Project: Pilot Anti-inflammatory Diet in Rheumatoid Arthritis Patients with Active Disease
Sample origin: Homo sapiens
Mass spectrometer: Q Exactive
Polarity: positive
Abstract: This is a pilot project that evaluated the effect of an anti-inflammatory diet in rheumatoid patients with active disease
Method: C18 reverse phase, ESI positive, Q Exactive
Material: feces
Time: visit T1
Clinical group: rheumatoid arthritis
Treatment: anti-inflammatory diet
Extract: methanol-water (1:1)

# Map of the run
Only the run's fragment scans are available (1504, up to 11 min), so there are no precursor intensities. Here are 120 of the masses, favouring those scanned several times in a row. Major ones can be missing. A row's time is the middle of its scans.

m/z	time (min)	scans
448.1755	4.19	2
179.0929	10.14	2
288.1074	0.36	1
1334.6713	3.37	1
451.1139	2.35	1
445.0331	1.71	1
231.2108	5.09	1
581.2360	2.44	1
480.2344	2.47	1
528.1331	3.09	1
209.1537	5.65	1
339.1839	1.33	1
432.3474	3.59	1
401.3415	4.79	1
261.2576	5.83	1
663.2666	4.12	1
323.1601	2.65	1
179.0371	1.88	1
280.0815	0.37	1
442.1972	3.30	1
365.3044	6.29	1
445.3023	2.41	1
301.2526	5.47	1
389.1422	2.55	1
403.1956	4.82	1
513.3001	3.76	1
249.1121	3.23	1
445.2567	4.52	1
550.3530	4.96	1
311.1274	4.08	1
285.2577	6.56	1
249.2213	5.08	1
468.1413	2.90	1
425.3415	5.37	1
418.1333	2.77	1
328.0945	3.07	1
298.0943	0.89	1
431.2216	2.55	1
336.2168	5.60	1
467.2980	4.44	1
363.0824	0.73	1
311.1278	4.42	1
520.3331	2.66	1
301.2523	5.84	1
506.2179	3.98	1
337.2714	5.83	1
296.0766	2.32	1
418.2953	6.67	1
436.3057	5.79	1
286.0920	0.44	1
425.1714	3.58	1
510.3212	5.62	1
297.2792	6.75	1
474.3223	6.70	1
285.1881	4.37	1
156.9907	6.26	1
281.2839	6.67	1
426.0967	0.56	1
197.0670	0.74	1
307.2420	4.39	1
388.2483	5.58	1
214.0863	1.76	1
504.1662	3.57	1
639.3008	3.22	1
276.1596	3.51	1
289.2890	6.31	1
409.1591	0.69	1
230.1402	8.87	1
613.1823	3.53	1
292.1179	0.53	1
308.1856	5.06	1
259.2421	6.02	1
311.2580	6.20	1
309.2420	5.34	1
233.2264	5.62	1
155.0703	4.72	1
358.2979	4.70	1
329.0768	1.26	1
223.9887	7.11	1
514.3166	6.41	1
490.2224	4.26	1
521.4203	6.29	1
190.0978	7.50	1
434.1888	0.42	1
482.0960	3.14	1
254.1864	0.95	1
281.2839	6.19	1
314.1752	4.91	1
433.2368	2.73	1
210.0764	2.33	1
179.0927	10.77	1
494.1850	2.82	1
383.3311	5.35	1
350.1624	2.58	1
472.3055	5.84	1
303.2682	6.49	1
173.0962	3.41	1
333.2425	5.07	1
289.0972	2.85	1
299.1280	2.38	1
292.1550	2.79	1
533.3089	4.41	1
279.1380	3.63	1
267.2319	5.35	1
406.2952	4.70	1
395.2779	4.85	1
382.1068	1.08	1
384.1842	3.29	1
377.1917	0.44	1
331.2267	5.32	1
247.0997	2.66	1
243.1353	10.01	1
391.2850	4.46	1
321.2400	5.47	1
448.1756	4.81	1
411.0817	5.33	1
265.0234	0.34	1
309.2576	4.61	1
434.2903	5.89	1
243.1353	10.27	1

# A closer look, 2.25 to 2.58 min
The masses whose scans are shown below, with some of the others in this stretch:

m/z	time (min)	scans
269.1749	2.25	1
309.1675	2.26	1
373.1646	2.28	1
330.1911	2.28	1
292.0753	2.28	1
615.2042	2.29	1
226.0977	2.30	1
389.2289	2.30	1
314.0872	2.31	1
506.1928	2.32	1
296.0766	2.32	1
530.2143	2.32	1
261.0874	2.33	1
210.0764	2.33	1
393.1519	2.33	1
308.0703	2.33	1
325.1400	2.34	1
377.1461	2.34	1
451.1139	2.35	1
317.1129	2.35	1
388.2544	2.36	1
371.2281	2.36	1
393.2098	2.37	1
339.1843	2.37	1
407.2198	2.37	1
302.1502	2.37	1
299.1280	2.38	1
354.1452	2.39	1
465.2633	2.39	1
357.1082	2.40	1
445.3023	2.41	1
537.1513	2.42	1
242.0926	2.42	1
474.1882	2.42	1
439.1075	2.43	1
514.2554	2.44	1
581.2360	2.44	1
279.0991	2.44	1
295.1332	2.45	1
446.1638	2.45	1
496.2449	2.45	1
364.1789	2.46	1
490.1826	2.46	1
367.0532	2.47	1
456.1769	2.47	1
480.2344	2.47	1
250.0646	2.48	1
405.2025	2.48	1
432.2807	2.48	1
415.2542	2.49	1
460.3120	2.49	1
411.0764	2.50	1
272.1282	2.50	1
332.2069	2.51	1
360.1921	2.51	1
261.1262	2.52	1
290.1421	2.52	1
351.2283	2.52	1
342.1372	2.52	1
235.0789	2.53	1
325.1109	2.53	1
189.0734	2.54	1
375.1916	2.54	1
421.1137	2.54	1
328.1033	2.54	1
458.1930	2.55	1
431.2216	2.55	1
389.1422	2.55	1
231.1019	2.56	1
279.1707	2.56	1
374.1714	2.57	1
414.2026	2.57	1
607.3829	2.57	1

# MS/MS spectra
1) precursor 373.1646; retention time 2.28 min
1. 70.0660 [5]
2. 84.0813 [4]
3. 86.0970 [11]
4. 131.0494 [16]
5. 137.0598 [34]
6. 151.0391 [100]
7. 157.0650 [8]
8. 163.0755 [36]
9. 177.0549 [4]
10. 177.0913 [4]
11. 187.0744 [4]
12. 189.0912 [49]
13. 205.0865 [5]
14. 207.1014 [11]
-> Level 4: C21H25O6+.
Fragment ions: 207.1014: C12H15O3+; 205.0865: C12H13O3+; 189.0912: C12H13O2+; 177.0549: C10H9O3+; 163.0755: C10H11O2+; 157.0650: C11H9O+; 151.0391: C8H7O3+; 137.0598: C8H9O2+; 131.0494: C9H7O+

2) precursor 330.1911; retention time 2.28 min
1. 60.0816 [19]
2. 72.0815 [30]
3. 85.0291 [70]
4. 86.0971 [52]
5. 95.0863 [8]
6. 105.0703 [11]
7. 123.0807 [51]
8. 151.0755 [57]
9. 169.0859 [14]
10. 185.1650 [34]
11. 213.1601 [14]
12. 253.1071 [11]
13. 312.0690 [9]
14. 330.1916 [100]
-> Level 3: CAR 9:2;O2 | C16H27NO6 | [M+H]+.
Fragment ions: 330.1916: precursor; 253.1071: C13H17O5+; 169.0859: C9H13O3+; 151.0755: C9H11O2+; 123.0807: C8H11O+; 105.0703: C8H9+; 95.0863: C7H11+; 86.0971: C5H12N+; 85.0291: C4H5O2+; 72.0815: C4H10N+; 60.0816: C3H10N+

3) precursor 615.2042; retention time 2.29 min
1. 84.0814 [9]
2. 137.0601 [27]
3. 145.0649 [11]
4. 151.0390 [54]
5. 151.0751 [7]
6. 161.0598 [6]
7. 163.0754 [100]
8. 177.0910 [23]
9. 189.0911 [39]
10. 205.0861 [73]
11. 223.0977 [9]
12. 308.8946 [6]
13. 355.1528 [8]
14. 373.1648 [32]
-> By mass alone: 151.0390 C8H7O3+, 137.0601 C8H9O2+, 84.0814 C5H10N+. Formula: undetermined. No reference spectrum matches.

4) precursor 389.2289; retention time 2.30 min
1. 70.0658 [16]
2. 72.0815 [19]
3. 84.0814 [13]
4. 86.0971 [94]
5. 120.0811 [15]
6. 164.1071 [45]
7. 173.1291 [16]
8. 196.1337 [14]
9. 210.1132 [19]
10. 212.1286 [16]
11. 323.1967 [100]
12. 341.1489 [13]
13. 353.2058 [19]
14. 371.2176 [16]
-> Ion formula C18H33N2O7+; adduct and structure open. Class: Carboxylic acids and derivatives.
Fragment ions: 371.2176: C18H31N2O6+ (H2O lost); 323.1967: C17H27N2O4+; 212.1286: C11H18NO3+; 210.1132: C11H16NO3+; 196.1337: C11H18NO2+; 173.1291: C8H17N2O2+; 164.1071: C10H14NO+; 120.0811: C8H10N+; 86.0971: C5H12N+; 84.0814: C5H10N+; 72.0815: C4H10N+; 70.0658: C4H8N+

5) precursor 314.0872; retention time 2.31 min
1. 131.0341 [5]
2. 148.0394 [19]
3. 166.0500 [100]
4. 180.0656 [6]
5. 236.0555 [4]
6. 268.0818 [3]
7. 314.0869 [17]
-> [M+H]+ of C13H15NO8; a weak lead is CC(O)(CC(Nc1cc(C(=O)O)ccc1O)C(=O)O)C(=O)O or something close to it. Class: Carboxylic acids and derivatives.
Ranked candidates for C13H15NO8 [M+H]+: CC(O)(CC(Nc1cc(C(=O)O)ccc1O)C(=O)O)C(=O)O (0.37); something else (0.63)
Fragment ions: 314.0869: precursor; 180.0656: C9H10NO3+; 166.0500: C8H8NO3+; 148.0394: C8H6NO2+; 131.0341: C5H7O4+

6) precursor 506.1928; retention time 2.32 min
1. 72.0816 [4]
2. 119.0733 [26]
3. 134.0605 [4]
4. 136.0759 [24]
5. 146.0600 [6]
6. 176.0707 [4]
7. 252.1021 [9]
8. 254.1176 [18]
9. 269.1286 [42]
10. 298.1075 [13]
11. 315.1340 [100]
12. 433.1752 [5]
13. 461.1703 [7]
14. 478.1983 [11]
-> Ion C27H28N3O7+, likely [M+H]+ of C27H27N3O7; structure open. Class: Carboxylic acids and derivatives.
Ranked candidates for C27H27N3O7 [M+H]+: NC1Cc2ccc(O)c(c2)Oc2ccc(cc2)CC(C(=O)O)NC(=O)C(Cc2ccc(O)cc2)NC1=O (in silico) (0.14); NC1Cc2ccc(cc2)Oc2cc(ccc2O)CC(C(=O)O)N=C(O)C(Cc2ccc(O)cc2)N=C1O (in silico) (0.03); something else (0.83)
Fragment ions: 478.1983: C26H28N3O6+ (CO lost); 315.1340: C17H19N2O4+; 298.1075: C17H16NO4+; 269.1286: C16H17N2O2+; 254.1176: C16H16NO2+; 252.1021: C16H14NO2+; 176.0707: C10H10NO2+; 146.0600: C9H8NO+; 136.0759: C8H10NO+; 134.0605: C8H8NO+; 119.0733: C8H9N+•; 72.0816: C4H10N+

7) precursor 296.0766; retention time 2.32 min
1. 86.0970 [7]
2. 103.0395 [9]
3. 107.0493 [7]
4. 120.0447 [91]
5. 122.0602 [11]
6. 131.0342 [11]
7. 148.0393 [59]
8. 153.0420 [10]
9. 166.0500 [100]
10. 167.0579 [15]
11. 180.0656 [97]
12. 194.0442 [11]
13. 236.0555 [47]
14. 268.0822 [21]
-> Comes out with scan 5, and together they fit one molecule, C13H15NO8, as [M+H]+ there and [M+H-H2O]+ here. That would make the ion C13H14NO7+.
Fragment ions: 268.0822: C12H14NO6+ (CO lost); 236.0555: C11H10NO5+ (C2H4O2 lost); 180.0656: C9H10NO3+; 167.0579: C8H9NO3+•; 166.0500: C8H8NO3+; 153.0420: C7H7NO3+•; 148.0393: C8H6NO2+; 131.0342: C5H7O4+; 122.0602: C7H8NO+; 120.0447: C7H6NO+; 107.0493: C7H7O+; 103.0395: C4H7O3+

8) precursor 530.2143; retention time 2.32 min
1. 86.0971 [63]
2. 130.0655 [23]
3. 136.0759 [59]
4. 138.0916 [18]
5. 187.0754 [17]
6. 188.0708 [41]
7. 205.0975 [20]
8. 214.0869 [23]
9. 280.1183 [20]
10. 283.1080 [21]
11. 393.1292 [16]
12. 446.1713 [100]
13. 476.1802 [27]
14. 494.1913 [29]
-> By mass alone: 138.0916 C8H12NO+, 136.0759 C8H10NO+, 130.0655 C9H8N+, 86.0971 C5H12N+. Possible markers: 136.0759 (tyrosine immonium), 130.0655 (indole methylene), 86.0971 (leucine or isoleucine immonium). Formula: undetermined. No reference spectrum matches.

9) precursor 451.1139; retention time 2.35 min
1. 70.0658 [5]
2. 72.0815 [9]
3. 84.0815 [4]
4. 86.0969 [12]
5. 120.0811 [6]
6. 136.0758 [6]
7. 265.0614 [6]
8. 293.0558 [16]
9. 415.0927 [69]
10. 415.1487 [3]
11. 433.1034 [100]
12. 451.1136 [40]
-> Mass differences fit H2O to 433.1034, 2 H2O to 415.0927. Tentative formulas, best first: C23H19N2O8+ 0.88. If right, neutral C23H18N2O8, [M+H]+. If C23H19N2O8+: fragment formulas: 433.1034 C23H17N2O7+, 415.0927 C23H15N2O6+, 293.0558 C16H9N2O4+, 265.0614 C15H9N2O3+, 136.0758 C8H10NO+, 120.0811 C8H10N+, 84.0815 C5H10N+, 70.0658 C4H8N+. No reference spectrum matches.

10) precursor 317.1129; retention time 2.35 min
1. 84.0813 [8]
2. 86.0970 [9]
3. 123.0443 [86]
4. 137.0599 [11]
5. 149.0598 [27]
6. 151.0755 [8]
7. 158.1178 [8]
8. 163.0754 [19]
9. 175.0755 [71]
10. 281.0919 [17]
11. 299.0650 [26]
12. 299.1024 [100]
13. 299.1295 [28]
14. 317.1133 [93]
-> Ion formula probably C16H17N2O5+.
Fragment ions: 317.1133: precursor; 299.1024: C16H15N2O4+ (H2O lost); 281.0919: C16H13N2O3+ (2 H2O lost); 175.0755: C11H11O2+; 163.0754: C10H11O2+; 151.0755: C9H11O2+; 149.0598: C9H9O2+; 137.0599: C8H9O2+; 123.0443: C7H7O2+; 84.0813: C5H10N+

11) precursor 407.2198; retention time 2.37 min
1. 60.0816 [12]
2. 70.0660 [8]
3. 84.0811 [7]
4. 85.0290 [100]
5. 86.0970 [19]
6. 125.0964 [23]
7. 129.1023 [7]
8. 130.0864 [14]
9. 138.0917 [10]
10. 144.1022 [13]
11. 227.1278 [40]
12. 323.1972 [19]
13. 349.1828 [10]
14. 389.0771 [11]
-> By mass alone: 144.1022 C7H14NO2+, 138.0917 C8H12NO+, 130.0864 C6H12NO2+, 129.1023 C6H13N2O+, 125.0964 C8H13O+, 86.0970 C5H12N+, 85.0290 C4H5O2+, 84.0811 C5H10N+. Possible markers: 86.0970 (leucine or isoleucine immonium), 85.0290 (the acylcarnitine marker). Formula: undetermined. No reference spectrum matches.

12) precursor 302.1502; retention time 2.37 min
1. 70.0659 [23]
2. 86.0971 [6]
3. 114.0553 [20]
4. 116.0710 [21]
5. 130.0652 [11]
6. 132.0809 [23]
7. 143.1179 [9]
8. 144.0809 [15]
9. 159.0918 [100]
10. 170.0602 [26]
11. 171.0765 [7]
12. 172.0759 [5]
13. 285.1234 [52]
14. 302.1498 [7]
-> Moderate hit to trp-pro, NC(Cc1c[nH]c2ccccc12)C(=O)N1CCCC1C(=O)O; C16H19N3O3 as [M+H]+. The formula is firmer than the structure. Belongs to Carboxylic acids and derivatives.
Fragment ions: 302.1498: precursor; 285.1234: C16H17N2O3+ (NH3 lost); 170.0602: C11H8NO+; 159.0918: C10H11N2+; 144.0809: C10H10N+; 132.0809: C9H10N+

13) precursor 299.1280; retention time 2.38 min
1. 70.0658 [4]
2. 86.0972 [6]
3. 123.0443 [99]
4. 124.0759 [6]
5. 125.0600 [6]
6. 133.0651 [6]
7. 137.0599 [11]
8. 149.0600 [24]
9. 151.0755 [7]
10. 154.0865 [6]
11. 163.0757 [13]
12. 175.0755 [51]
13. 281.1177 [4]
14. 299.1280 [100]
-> Ion formula C18H19O4+; adduct and structure open.
Fragment ions: 299.1280: precursor; 281.1177: C18H17O3+ (H2O lost); 175.0755: C11H11O2+; 163.0757: C10H11O2+; 151.0755: C9H11O2+; 149.0600: C9H9O2+; 137.0599: C8H9O2+; 133.0651: C9H9O+; 125.0600: C7H9O2+; 123.0443: C7H7O2+

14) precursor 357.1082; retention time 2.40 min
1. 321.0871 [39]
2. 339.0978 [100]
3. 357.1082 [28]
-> Ion C18H17N2O6+, likely [M+H]+ of C18H16N2O6; structure open.
Fragment ions: 357.1082: precursor; 339.0978: C18H15N2O5+ (H2O lost); 321.0871: C18H13N2O4+ (2 H2O lost)

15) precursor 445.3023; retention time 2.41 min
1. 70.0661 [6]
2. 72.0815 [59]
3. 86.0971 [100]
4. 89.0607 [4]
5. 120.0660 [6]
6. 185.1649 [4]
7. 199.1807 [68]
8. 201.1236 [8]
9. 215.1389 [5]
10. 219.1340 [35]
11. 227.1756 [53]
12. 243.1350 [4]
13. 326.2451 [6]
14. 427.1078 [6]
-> Ion C21H41N4O6+, likely [M+H]+ of C21H40N4O6; structure open.
Fragment ions: 326.2451: C17H32N3O3+; 227.1756: C12H23N2O2+; 219.1340: C9H19N2O4+; 215.1389: C10H19N2O3+; 201.1236: C9H17N2O3+; 199.1807: C11H23N2O+; 185.1649: C10H21N2O+; 120.0660: C4H10NO3+; 86.0971: C5H12N+; 72.0815: C4H10N+; 70.0661: C4H8N+

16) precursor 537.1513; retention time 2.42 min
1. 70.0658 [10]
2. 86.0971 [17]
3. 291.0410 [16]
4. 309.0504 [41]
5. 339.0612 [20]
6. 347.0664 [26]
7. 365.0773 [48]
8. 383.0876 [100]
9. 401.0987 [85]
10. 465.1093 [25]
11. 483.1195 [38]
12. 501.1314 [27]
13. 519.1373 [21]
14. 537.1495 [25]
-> Mass differences fit 2 H2O to 501.1314, 3 H2O to 483.1195. By mass alone: 86.0971 C5H12N+. Possible markers: 86.0971 (leucine or isoleucine immonium). Tentative formulas, best first: C27H25N2O10+ 0.17. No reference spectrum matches.

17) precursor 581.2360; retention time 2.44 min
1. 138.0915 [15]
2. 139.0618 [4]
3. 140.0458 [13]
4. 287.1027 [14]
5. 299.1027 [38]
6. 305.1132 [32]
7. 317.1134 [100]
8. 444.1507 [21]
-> By mass alone: 140.0458 C5H6N3O2+, 138.0915 C8H12NO+. Formula: undetermined. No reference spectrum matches.

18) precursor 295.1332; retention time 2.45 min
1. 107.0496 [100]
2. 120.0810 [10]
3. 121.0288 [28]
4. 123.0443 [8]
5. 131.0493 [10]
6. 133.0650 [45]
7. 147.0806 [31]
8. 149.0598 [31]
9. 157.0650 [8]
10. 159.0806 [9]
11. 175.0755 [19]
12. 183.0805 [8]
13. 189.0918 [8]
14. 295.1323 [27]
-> Ion formula C19H19O3+; adduct and structure open.
Fragment ions: 295.1323: precursor; 189.0918: C12H13O2+; 183.0805: C13H11O+; 175.0755: C11H11O2+; 159.0806: C11H11O+; 157.0650: C11H9O+; 149.0598: C9H9O2+; 147.0806: C10H11O+; 133.0650: C9H9O+; 131.0493: C9H7O+; 123.0443: C7H7O2+; 121.0288: C7H5O2+; 107.0496: C7H7O+

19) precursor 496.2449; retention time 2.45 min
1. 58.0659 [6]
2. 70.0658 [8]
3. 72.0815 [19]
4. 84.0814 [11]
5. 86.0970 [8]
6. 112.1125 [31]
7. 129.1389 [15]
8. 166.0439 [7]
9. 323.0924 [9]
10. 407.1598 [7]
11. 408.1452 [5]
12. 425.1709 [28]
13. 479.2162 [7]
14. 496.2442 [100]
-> Ion C27H34N3O6+, likely [M+H]+ of C27H33N3O6; structure open.
Fragment ions: 496.2442: precursor; 425.1709: C23H25N2O6+ (C4H9N lost); 408.1452: C23H22NO6+ (C4H12N2 lost); 407.1598: C23H23N2O5+ (C4H11NO lost); 323.0924: C19H15O5+; 129.1389: C7H17N2+; 112.1125: C7H14N+; 86.0970: C5H12N+; 84.0814: C5H10N+; 72.0815: C4H10N+; 70.0658: C4H8N+; 58.0659: C3H8N+

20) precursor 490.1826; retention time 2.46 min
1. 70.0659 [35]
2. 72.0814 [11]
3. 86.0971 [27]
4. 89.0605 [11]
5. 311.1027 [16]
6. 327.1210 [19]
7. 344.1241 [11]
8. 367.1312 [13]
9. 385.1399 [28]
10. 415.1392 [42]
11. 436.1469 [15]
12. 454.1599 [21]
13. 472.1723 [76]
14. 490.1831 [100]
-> Mass differences fit H2O to 472.1723. By mass alone: 72.0814 C4H10N+. Formula: undetermined. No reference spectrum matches.

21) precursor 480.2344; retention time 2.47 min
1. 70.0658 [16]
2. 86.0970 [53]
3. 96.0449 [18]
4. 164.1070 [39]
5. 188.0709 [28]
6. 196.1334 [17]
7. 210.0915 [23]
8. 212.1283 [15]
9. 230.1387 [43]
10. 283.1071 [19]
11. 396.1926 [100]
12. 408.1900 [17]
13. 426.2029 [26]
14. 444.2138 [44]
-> Ion C23H34N3O8+, likely [M+H]+ of C23H33N3O8; structure open. Class: Carboxylic acids and derivatives.
Ranked candidates for C23H33N3O8 [M+H]+: CC(C)CC(NCC(=O)C(O)C(O)C(O)CO)C(=O)NC(Cc1c[nH]c2ccccc12)C(=O)O (in silico) (0.15); CCC(C)C(NCC(=O)C(O)C(O)C(O)CO)C(=O)NC(Cc1c[nH]c2ccccc12)C(=O)O (in silico) (0.04); something else (0.81)
Fragment ions: 444.2138: C23H30N3O6+ (2 H2O lost); 426.2029: C23H28N3O5+ (3 H2O lost); 408.1900: C20H28N2O7+•; 396.1926: C22H26N3O4+; 230.1387: C11H20NO4+; 212.1283: C11H18NO3+; 210.0915: C14H12NO+; 196.1334: C11H18NO2+; 188.0709: C11H10NO2+; 164.1070: C10H14NO+; 96.0449: C5H6NO+; 86.0970: C5H12N+; 70.0658: C4H8N+

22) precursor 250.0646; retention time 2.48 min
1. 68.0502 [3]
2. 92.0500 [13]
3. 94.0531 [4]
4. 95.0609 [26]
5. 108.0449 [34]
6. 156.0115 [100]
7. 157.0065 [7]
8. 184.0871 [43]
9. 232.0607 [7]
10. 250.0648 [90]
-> C11H11N3O2S, seen as [M+H]+. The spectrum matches Sulfapyridine, Nc1ccc(S(=O)(=O)Nc2ccccn2)cc1 (MSI level 2). Class: Benzenoids > Benzene and substituted derivatives.
Fragment ions: 250.0648: precursor; 184.0871: C11H10N3+ (H2O2S lost); 157.0065: C5H5N2O2S+ (piece *S(=O)(=O)Nc1ccccn1); 156.0115: C6H6NO2S+ (piece *S(=O)(=O)c1ccc(N)cc1); 108.0449: C6H6NO+; 95.0609: C5H7N2+ (piece *Nc1ccccn1); 92.0500: C6H6N+ (piece *c1ccc(N)cc1)

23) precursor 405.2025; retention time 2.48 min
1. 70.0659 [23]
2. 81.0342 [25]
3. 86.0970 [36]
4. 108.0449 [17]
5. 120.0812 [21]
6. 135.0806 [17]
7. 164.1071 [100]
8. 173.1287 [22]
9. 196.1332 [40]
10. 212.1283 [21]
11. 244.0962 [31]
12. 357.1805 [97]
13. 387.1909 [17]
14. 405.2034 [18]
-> Ion formula C21H29N2O6+; adduct and structure open.
Fragment ions: 405.2034: precursor; 212.1283: C11H18NO3+; 196.1332: C11H18NO2+; 173.1287: C8H17N2O2+; 164.1071: C10H14NO+; 135.0806: C9H11O+; 120.0812: C8H10N+; 108.0449: C6H6NO+; 86.0970: C5H12N+; 81.0342: C5H5O+; 70.0659: C4H8N+

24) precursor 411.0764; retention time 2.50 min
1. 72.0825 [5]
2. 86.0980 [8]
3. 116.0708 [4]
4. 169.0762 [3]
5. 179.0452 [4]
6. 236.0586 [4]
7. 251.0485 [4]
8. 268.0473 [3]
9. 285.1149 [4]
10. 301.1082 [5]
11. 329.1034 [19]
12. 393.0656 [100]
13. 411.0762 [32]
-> Ion C19H15N4O5S+, likely [M+H]+ of C19H14N4O5S; structure open.
Fragment ions: 411.0762: precursor; 393.0656: C19H13N4O4S+ (H2O lost); 329.1034: C19H13N4O2+ (H2O3S lost); 301.1082: C18H13N4O+; 179.0452: C8H7N2O3+

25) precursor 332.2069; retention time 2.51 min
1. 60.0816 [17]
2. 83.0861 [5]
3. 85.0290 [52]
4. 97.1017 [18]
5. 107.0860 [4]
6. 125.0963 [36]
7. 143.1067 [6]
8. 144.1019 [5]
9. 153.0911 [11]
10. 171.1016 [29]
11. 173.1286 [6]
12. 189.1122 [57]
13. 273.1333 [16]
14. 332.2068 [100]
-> acylcarnitine; CAR 9:1;O2; C16H29NO6; [M+H]+.
Fragment ions: 332.2068: precursor; 273.1333: C13H21O6+ (C3H9N lost); 189.1122: C9H17O4+; 171.1016: C9H15O3+; 153.0911: C9H13O2+; 144.1019: C7H14NO2+; 143.1067: C8H15O2+; 125.0963: C8H13O+; 107.0860: C8H11+; 97.1017: C7H13+; 85.0290: C4H5O2+; 83.0861: C6H11+; 60.0816: C3H10N+

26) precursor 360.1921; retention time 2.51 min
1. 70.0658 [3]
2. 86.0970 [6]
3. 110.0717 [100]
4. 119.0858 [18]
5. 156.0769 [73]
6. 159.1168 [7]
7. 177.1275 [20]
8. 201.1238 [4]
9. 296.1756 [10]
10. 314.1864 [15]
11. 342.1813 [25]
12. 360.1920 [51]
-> Ion C19H26N3O4+, likely [M+H]+ of C19H25N3O4; structure open. Class: Carboxylic acids and derivatives.
Ranked candidates for C19H25N3O4 [M+H]+: CC(C(=O)NC(Cc1cnc[nH]1)C(=O)O)c1ccc(CC(C)(C)O)cc1 (in silico) (0.17); CC(CO)Cc1ccc(C(C)C(=O)NC(Cc2cnc[nH]2)C(=O)O)cc1 (in silico) (0.06); something else (0.77)
Fragment ions: 360.1920: precursor; 342.1813: C19H24N3O3+ (H2O lost); 314.1864: C18H24N3O2+ (CH2O2 lost); 296.1756: C18H22N3O+ (CH2O2 + H2O lost); 201.1238: C9H17N2O3+; 177.1275: C12H17O+; 159.1168: C12H15+; 156.0769: C6H10N3O2+; 119.0858: C9H11+; 110.0717: C5H8N3+; 86.0970: C5H12N+

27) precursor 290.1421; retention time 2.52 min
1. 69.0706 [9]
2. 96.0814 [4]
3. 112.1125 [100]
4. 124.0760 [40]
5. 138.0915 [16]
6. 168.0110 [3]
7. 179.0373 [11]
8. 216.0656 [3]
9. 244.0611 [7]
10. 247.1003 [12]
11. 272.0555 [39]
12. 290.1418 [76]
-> Ion formula C16H21ClN3+; adduct and structure open. A better scan would help confirm this.
Fragment ions: 290.1418: precursor; 247.1003: C14H16ClN2+ (C2H5N lost); 179.0373: C9H8ClN2+; 112.1125: C7H14N+; 69.0706: C5H9+

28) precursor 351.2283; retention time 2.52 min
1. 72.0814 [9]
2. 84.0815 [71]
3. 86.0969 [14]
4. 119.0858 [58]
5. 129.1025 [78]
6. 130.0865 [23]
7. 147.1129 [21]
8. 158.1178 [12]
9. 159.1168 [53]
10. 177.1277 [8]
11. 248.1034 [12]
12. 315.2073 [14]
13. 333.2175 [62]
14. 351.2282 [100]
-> Ion C19H31N2O4+, likely [M+H]+ of C19H30N2O4; structure open.
Fragment ions: 351.2282: precursor; 333.2175: C19H29N2O3+ (H2O lost); 315.2073: C19H27N2O2+ (2 H2O lost); 177.1277: C12H17O+; 159.1168: C12H15+; 158.1178: C8H16NO2+; 147.1129: C6H15N2O2+; 130.0865: C6H12NO2+; 129.1025: C6H13N2O+; 119.0858: C9H11+; 86.0969: C5H12N+; 84.0815: C5H10N+; 72.0814: C4H10N+

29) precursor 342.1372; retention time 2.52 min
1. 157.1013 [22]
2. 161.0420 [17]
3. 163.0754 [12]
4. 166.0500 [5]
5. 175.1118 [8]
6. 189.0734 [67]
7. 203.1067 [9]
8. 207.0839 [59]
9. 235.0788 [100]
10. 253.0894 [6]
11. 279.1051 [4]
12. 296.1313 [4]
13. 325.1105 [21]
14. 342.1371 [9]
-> Ion formula probably C16H24NO5S+.
Fragment ions: 342.1371: precursor; 325.1105: C16H21O5S+ (NH3 lost); 279.1051: C15H19O3S+ (CH5NO2 lost); 253.0894: C13H17O3S+ (C3H7NO2 lost); 235.0788: C13H15O2S+; 207.0839: C12H15OS+; 203.1067: C13H15O2+; 189.0734: C12H13S+; 175.1118: C12H15O+; 166.0500: C8H8NO3+; 163.0754: C10H11O2+; 161.0420: C10H9S+; 157.1013: C12H13+

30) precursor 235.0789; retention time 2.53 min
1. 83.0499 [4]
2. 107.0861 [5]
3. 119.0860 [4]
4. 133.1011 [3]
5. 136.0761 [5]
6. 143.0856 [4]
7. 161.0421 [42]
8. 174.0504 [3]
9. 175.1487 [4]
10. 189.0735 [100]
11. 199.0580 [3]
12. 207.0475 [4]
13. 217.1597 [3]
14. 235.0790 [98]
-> Ion C13H15O2S+, likely [M+H]+ of C13H14O2S; structure open.
Fragment ions: 235.0790: precursor; 207.0475: C11H11O2S+ (C2H4 lost); 189.0735: C12H13S+ (CH2O2 lost); 161.0421: C10H9S+ (C3H6O2 lost); 119.0860: C9H11+; 107.0861: C8H11+; 83.0499: C5H7O+

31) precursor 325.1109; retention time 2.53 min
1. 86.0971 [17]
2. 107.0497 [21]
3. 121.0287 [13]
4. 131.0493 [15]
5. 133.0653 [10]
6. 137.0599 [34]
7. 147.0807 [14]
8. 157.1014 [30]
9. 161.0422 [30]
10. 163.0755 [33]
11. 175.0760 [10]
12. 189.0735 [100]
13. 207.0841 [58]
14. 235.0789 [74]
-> By mass alone: 157.1014 C12H13+, 107.0497 C7H7O+, 86.0971 C5H12N+. Possible markers: 86.0971 (leucine or isoleucine immonium). Formula: undetermined. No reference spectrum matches.

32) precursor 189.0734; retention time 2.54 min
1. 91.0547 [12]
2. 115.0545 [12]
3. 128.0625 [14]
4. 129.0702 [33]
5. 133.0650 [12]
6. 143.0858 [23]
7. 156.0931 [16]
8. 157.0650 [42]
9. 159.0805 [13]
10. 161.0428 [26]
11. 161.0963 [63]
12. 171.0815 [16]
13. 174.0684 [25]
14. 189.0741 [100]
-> Ion formula probably C12H13S+. Possibly formed in the source.

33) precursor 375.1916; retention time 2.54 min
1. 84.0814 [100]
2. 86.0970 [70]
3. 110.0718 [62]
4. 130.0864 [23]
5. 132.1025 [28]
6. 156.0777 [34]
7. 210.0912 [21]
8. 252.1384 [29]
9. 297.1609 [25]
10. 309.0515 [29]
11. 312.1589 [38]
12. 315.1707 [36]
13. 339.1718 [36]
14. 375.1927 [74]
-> Ion C20H27N2O5+, likely [M+H]+ of C20H26N2O5; structure open.
Fragment ions: 375.1927: precursor; 339.1718: C20H23N2O3+ (2 H2O lost); 315.1707: C18H23N2O3+ (C2H4O2 lost); 297.1609: C18H21N2O2+ (C2H6O3 lost); 252.1384: C17H18NO+; 210.0912: C14H12NO+; 132.1025: C6H14NO2+; 130.0864: C6H12NO2+; 86.0970: C5H12N+; 84.0814: C5H10N+

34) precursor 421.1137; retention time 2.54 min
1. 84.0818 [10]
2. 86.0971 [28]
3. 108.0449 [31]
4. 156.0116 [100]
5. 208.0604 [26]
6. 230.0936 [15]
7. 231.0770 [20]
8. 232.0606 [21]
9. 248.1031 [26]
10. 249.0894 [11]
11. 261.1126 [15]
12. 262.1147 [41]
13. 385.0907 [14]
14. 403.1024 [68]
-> By mass alone: 108.0449 C6H6NO+. Formula: undetermined. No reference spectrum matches.

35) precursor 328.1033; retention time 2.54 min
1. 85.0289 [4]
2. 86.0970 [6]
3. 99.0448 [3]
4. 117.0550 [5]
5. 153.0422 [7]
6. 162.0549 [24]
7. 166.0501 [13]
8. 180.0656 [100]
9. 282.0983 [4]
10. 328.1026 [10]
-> Mass differences fit C6H10O5 to 166.0501. Tentative formulas, best first: C14H18NO8+ 0.85. If right, neutral C14H17NO8, [M+H]+. If C14H18NO8+: fragments: 180.0656 C9H10NO3+, 166.0501 C8H8NO3+, 162.0549 C9H8NO2+, 117.0550 C5H9O3+, 86.0970 C5H12N+, 85.0289 C4H5O2+. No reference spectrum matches.

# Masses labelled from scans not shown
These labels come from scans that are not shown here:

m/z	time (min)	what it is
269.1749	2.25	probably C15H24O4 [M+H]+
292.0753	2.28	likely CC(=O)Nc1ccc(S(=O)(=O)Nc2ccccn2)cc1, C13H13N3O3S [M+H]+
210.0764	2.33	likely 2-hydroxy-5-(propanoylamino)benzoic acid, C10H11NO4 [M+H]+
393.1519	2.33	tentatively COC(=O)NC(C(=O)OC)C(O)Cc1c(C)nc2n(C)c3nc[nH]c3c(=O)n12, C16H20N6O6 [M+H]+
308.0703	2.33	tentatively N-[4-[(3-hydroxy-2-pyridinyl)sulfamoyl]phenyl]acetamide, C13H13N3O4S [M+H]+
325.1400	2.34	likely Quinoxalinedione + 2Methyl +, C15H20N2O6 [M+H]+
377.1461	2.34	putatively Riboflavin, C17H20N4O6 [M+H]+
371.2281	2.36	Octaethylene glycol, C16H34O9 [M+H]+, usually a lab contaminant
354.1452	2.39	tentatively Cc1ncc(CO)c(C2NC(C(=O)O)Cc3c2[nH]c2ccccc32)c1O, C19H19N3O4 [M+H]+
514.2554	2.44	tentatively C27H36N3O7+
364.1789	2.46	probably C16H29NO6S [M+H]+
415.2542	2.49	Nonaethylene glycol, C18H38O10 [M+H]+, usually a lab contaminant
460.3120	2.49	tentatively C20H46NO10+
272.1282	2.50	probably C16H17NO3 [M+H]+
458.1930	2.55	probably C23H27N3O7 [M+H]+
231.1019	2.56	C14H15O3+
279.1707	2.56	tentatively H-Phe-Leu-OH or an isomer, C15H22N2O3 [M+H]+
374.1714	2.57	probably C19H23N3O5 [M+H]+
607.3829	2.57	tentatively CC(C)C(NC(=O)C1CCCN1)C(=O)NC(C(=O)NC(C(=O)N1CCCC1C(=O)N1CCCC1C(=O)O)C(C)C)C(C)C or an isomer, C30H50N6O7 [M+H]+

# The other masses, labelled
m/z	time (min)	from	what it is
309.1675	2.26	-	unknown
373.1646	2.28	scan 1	C21H25O6+
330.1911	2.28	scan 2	CAR 9:2;O2, C16H27NO6 [M+H]+
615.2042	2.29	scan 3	unknown
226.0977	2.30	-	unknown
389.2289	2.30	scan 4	C18H33N2O7+
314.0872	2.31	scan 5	tentatively CC(O)(CC(Nc1cc(C(=O)O)ccc1O)C(=O)O)C(=O)O or an isomer, C13H15NO8 [M+H]+
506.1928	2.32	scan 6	probably C27H27N3O7 [M+H]+
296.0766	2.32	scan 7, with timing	probably [M+H-H2O]+ of the molecule that gives 314.0872 (tentatively CC(O)(CC(Nc1cc(C(=O)O)ccc1O)C(=O)O)C(=O)O or an isomer)
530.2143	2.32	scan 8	unknown
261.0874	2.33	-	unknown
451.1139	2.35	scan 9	unknown
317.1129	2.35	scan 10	tentatively C16H17N2O5+
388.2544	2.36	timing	probably [M+NH4]+ of the molecule that gives 371.2281 (Octaethylene glycol), usually a lab contaminant
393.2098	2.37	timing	probably [M+Na]+ of the molecule that gives 371.2281 (Octaethylene glycol), usually a lab contaminant
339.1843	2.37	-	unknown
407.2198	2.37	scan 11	unknown
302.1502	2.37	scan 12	tentatively trp-pro or an isomer, C16H19N3O3 [M+H]+
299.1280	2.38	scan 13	C18H19O4+
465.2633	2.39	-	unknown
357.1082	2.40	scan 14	probably C18H16N2O6 [M+H]+
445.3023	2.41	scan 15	probably C21H40N4O6 [M+H]+
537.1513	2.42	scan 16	unknown
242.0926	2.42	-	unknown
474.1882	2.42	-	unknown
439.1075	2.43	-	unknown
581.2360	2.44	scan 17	unknown
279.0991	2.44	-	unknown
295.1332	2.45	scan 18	C19H19O3+
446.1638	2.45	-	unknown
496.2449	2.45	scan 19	probably C27H33N3O6 [M+H]+
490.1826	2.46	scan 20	unknown
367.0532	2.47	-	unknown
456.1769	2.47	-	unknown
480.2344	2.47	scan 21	probably C23H33N3O8 [M+H]+
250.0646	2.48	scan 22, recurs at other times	putatively Sulfapyridine, C11H11N3O2S [M+H]+, often an added standard (perhaps background, or a peak's tail)
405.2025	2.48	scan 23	C21H29N2O6+
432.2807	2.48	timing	probably [M+NH4]+ of the molecule that gives 415.2542 (Nonaethylene glycol), usually a lab contaminant
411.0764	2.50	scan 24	probably C19H14N4O5S [M+H]+
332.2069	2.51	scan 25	CAR 9:1;O2, C16H29NO6 [M+H]+
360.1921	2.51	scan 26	probably C19H25N3O4 [M+H]+
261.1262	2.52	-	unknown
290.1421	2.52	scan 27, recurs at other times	probably C16H21ClN3+ (perhaps background, or a peak's tail)
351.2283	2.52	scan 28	probably C19H30N2O4 [M+H]+
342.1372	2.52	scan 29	tentatively C16H24NO5S+
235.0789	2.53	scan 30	probably C13H14O2S [M+H]+
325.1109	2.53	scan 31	unknown
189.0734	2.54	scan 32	tentatively C12H13S+
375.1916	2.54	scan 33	probably C20H26N2O5 [M+H]+
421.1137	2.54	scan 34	unknown
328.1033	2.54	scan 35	unknown
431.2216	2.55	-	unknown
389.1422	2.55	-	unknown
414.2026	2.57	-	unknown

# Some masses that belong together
- At 2.31 min, 2 masses probably come from one molecule, tentatively CC(O)(CC(Nc1cc(C(=O)O)ccc1O)C(=O)O)C(=O)O or an isomer (C13H15NO8): 314.0872 [M+H]+ and 296.0766 [M+H-H2O]+.
- At 2.36 min, 3 masses probably come from one molecule, Octaethylene glycol (C16H34O9), usually a lab contaminant: 371.2281 [M+H]+, 393.2098 [M+Na]+ and 388.2544 [M+NH4]+.
- At 2.49 min, 2 masses probably come from one molecule, Nonaethylene glycol (C18H38O10), usually a lab contaminant: 415.2542 [M+H]+ and 432.2807 [M+NH4]+.